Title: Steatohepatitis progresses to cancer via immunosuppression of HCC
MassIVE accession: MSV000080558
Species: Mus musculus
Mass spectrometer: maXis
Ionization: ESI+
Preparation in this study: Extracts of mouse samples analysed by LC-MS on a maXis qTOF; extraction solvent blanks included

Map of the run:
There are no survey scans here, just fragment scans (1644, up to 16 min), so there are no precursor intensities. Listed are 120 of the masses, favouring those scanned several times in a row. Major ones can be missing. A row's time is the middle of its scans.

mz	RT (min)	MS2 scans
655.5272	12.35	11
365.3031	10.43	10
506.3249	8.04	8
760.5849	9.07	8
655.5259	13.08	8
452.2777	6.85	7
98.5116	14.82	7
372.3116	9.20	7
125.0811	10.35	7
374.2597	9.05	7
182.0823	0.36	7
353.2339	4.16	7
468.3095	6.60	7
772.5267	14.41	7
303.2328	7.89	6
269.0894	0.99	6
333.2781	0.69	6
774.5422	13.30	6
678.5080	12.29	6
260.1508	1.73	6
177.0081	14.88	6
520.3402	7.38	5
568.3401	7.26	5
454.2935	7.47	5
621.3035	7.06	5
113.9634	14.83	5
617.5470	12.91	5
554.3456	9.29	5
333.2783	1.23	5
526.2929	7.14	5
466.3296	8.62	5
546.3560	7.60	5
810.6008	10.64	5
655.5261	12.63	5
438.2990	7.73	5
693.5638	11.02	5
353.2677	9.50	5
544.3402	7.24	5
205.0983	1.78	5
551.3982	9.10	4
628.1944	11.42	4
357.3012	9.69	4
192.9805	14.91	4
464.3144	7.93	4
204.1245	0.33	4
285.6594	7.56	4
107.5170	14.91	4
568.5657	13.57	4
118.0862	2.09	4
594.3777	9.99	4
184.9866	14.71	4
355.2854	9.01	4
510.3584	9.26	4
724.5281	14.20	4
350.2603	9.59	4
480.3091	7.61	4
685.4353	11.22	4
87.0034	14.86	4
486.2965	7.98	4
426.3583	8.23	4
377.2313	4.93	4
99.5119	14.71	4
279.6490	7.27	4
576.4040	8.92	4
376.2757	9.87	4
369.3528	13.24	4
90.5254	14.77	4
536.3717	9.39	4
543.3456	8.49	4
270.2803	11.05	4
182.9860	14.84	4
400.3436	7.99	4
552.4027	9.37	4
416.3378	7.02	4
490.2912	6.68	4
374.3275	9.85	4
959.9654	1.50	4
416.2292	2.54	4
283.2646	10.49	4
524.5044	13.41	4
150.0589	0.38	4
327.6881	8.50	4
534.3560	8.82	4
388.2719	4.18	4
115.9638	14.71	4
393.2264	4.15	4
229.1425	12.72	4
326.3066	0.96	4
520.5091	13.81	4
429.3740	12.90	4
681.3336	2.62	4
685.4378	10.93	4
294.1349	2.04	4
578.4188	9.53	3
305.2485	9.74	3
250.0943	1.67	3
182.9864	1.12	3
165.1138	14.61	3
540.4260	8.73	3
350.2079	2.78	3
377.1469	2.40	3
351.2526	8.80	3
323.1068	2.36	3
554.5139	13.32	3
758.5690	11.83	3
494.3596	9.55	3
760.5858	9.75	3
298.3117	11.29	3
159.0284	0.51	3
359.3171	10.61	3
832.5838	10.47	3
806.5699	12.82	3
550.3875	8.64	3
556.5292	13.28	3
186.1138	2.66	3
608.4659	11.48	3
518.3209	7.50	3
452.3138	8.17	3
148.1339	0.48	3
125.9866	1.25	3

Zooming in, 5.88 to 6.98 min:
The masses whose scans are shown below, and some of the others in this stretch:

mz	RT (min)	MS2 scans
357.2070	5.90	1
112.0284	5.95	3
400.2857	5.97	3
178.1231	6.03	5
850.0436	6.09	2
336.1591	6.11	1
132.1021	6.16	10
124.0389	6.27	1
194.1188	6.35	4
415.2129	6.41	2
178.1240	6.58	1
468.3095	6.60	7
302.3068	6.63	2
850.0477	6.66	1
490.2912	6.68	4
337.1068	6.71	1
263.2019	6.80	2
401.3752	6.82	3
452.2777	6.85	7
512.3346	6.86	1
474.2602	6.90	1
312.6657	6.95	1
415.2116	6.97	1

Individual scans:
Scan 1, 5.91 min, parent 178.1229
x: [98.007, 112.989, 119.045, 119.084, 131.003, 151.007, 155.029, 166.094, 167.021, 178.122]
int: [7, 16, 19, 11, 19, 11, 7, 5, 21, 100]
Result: Ion formula C11H16NO+; adduct and structure open. This scan alone may not settle the call.

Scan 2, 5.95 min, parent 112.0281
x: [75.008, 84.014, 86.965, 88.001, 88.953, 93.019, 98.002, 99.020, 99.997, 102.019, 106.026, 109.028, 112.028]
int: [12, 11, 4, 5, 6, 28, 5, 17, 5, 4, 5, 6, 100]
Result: Formula: undetermined. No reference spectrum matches.

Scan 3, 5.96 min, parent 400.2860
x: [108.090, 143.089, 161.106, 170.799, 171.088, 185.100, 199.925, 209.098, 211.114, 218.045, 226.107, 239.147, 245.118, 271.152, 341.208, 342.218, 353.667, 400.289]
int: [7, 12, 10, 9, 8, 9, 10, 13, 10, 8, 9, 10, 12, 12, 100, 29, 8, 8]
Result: Tentative composition C25H38NO3+. This scan alone may not settle the call.

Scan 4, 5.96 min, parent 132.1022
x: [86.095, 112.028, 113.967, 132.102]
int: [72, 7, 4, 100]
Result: Ion formula C6H14NO2+; adduct and structure open. This scan alone may not settle the call.

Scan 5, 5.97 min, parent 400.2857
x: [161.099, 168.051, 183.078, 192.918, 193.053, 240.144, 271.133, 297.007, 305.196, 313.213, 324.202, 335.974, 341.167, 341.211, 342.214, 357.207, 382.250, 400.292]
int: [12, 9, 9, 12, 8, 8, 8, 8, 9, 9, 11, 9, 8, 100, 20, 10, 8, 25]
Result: Tentative composition C25H38NO3+.
Peak assignments:
341.211 C22H29O3+ loss of C3H9N
271.133 C17H19O3+

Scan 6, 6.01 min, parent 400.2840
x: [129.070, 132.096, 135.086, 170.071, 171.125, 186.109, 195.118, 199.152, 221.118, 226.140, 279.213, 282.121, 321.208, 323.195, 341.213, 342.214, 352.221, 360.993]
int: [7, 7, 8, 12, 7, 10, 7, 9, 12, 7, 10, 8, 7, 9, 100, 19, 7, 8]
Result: Tentative composition C25H38NO3+.
Peak assignments:
341.213 C22H29O3+ loss of C3H9N
279.213 C21H27+
221.118 C13H17O3+
195.118 C15H15+
129.070 C10H9+

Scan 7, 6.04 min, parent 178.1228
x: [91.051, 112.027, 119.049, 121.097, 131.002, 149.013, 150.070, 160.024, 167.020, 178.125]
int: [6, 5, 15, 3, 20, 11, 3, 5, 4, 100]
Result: Precursor loses C3H9N to 119.049. Formula: undetermined. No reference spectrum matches.

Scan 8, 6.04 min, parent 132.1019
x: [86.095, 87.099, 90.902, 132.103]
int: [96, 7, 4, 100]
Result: Ion formula C6H14NO2+; adduct and structure open. This scan alone may not settle the call.

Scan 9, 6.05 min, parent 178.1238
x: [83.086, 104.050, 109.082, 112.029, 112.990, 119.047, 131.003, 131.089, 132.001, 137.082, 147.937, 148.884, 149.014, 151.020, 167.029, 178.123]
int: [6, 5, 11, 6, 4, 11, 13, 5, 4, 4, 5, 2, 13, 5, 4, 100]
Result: Ion formula C11H16NO+; adduct and structure open. This scan alone may not settle the call.

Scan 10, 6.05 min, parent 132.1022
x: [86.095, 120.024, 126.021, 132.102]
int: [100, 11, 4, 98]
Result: Ion formula C6H14NO2+; adduct and structure open. This scan alone may not settle the call.

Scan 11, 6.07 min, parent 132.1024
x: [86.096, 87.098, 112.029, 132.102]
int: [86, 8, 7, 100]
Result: Tentatively Leucine, CC(C)CC(N)C(=O)O or a related isomer (C6H13NO2, [M+H]+). Class: Carboxylic acids and derivatives.
Peak assignments:
132.102 C6H14NO2+ (precursor)
86.096 C5H12N+ loss of CH2O2

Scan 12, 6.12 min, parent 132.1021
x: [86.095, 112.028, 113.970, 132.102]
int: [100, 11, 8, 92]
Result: Ion formula C6H14NO2+; adduct and structure open. This scan alone may not settle the call.

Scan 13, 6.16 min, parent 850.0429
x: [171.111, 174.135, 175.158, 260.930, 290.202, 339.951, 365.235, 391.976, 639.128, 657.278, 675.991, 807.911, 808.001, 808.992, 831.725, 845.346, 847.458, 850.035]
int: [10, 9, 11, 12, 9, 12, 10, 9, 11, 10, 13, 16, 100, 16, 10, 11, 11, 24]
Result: Precursor loses C3H6 to 808.001. Formula: undetermined. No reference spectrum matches.

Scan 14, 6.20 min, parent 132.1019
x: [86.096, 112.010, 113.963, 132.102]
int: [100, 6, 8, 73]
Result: C6H14NO2+; most likely C6H13NO2 as [M+H]+. No structure assigned. This scan alone may not settle the call.
Peak assignments:
132.102 C6H14NO2+ (precursor)
86.096 C5H12N+ loss of CH2O2
Structure candidates for C6H13NO2 [M+H]+, most likely first:
23% Isoleucine, CCC(C)C(N)C(=O)O
5% Leucine, CC(C)CC(N)C(=O)O
72% none of these

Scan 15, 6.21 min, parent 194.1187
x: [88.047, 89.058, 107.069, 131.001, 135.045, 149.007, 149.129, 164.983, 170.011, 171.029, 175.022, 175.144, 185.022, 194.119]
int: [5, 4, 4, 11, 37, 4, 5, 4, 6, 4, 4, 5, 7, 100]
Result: Tentative composition C11H16NO2+. This scan alone may not settle the call.

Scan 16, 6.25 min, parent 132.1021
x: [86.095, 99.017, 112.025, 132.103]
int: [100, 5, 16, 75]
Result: Ion formula C6H14NO2+; adduct and structure open. This scan alone may not settle the call.

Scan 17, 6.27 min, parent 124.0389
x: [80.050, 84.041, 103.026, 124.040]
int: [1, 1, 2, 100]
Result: C6H6NO2+; most likely C6H5NO2 as [M+H]+. No structure assigned.

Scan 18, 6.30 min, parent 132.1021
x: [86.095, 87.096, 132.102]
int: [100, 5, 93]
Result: Ion formula C6H14NO2+; adduct and structure open. This scan alone may not settle the call.

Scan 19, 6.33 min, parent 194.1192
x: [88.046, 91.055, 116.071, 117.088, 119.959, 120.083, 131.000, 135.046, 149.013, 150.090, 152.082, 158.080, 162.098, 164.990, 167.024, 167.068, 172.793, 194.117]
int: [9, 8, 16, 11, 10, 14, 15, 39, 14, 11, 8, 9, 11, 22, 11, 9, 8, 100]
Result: Ion formula C11H16NO2+; adduct and structure open. This scan alone may not settle the call. Some main peaks are unassigned, so the spectrum may be mixed.

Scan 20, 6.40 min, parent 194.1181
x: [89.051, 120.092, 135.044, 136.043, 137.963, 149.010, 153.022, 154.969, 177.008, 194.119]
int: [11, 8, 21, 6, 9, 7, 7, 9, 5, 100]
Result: Tentative composition C11H16NO2+.

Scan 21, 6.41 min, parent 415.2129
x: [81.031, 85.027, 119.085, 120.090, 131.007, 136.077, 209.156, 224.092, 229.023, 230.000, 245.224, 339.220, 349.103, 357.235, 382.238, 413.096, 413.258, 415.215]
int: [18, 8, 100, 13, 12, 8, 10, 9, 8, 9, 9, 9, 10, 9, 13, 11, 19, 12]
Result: C24H31O6+; most likely C24H30O6 as [M+H]+. No structure assigned.
Peak assignments:
415.215 C24H31O6+ (precursor)
119.085 C9H11+

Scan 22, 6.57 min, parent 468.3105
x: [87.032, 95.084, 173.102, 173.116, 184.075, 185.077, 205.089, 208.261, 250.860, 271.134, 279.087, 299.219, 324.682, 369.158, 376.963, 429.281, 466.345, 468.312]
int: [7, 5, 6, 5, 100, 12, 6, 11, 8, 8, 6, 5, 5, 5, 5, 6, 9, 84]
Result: Tentative composition C22H47NO7P+. Class: Glycerophospholipids.
Peak assignments:
468.312 C22H47NO7P+ (precursor)
184.075 C5H15NO4P+

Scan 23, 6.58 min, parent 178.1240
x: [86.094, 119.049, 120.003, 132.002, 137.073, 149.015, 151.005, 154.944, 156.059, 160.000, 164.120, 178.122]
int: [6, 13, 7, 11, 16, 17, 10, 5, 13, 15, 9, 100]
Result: Tentative composition C11H16NO+. This scan alone may not settle the call.

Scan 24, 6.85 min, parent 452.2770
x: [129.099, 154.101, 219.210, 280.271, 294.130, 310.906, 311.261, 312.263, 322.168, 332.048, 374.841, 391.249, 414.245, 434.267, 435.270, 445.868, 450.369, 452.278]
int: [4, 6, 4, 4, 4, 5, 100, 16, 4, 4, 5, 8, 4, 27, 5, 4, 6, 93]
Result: [M+H]+ of LPE 16:1, C21H42NO7P (rule-based lipid annotation).
Peak assignments:
452.278 C21H43NO7P+ (precursor)
434.267 C21H41NO6P+ loss of H2O
311.261 C19H35O3+
219.210 C16H27+

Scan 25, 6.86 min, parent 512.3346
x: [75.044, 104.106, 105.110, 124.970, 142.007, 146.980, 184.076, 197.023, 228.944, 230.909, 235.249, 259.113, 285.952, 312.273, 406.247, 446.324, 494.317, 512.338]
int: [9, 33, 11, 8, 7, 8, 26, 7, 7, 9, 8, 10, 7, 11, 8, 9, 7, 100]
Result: Small ions: 75.044 C3H7O2+. Formula: undetermined. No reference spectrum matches.

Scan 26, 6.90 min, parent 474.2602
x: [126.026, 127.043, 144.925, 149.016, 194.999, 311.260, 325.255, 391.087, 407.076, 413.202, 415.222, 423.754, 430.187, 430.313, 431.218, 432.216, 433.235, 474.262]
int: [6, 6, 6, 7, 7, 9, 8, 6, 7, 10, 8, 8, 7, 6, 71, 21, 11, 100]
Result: Elutes with scan 24, and the two masses fit one molecule, C21H42NO7P, as [M+H]+ there and [M+Na]+ here. Likely the lipid LPE 16:1 (C21H42NO7P, [M+Na]+).
Peak assignments:
474.262 C21H42NNaO7P+ (precursor)
431.218 C19H37NaO7P+ loss of C2H5N
415.222 C19H37NaO6P+ loss of C2H5NO
311.260 C19H35O3+

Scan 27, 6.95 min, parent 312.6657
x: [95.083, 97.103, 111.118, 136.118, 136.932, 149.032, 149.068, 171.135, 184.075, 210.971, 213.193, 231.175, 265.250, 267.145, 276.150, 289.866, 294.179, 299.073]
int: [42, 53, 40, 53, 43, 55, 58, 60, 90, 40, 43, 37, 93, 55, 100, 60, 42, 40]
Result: Small ions: 111.118 C8H15+. Formula: undetermined. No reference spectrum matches.

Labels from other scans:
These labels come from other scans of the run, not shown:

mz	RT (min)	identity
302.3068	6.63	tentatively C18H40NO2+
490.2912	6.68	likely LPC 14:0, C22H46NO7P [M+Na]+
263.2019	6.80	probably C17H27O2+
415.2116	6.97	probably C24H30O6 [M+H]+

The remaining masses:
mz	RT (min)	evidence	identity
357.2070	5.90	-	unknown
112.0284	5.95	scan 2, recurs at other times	unknown (perhaps background, or a peak's tail)
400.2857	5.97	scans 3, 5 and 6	tentatively C25H38NO3+
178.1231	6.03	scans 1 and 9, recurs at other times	probably C11H16NO+ (perhaps background, or a peak's tail)
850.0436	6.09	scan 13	unknown
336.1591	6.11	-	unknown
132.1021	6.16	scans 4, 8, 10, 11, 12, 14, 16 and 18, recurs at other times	tentatively Leucine or an isomer, C6H13NO2 [M+H]+ (perhaps background, or a peak's tail)
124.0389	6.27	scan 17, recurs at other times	probably C6H5NO2 [M+H]+ (perhaps background, or a peak's tail)
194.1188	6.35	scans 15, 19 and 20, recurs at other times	tentatively C11H16NO2+ (perhaps background, or a peak's tail)
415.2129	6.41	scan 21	probably C24H30O6 [M+H]+
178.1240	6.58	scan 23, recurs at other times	tentatively C11H16NO+ (perhaps background, or a peak's tail)
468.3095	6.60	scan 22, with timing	probably [M+H]+ of the molecule that gives 490.2912 (likely LPC 14:0)
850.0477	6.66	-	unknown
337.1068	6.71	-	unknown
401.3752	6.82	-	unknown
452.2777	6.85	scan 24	LPE 16:1, C21H42NO7P [M+H]+
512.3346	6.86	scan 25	unknown
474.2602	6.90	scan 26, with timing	probably [M+Na]+ of the molecule that gives 452.2777 (LPE 16:1)
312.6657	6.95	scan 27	unknown

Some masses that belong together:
- At 6.68 min, 2 masses probably come from one molecule, likely LPC 14:0 (C22H46NO7P): 490.2912 [M+Na]+ and 468.3095 [M+H]+.
- At 6.85 min, 2 masses probably come from one molecule, LPE 16:1 (C21H42NO7P): 452.2777 [M+H]+ and 474.2602 [M+Na]+.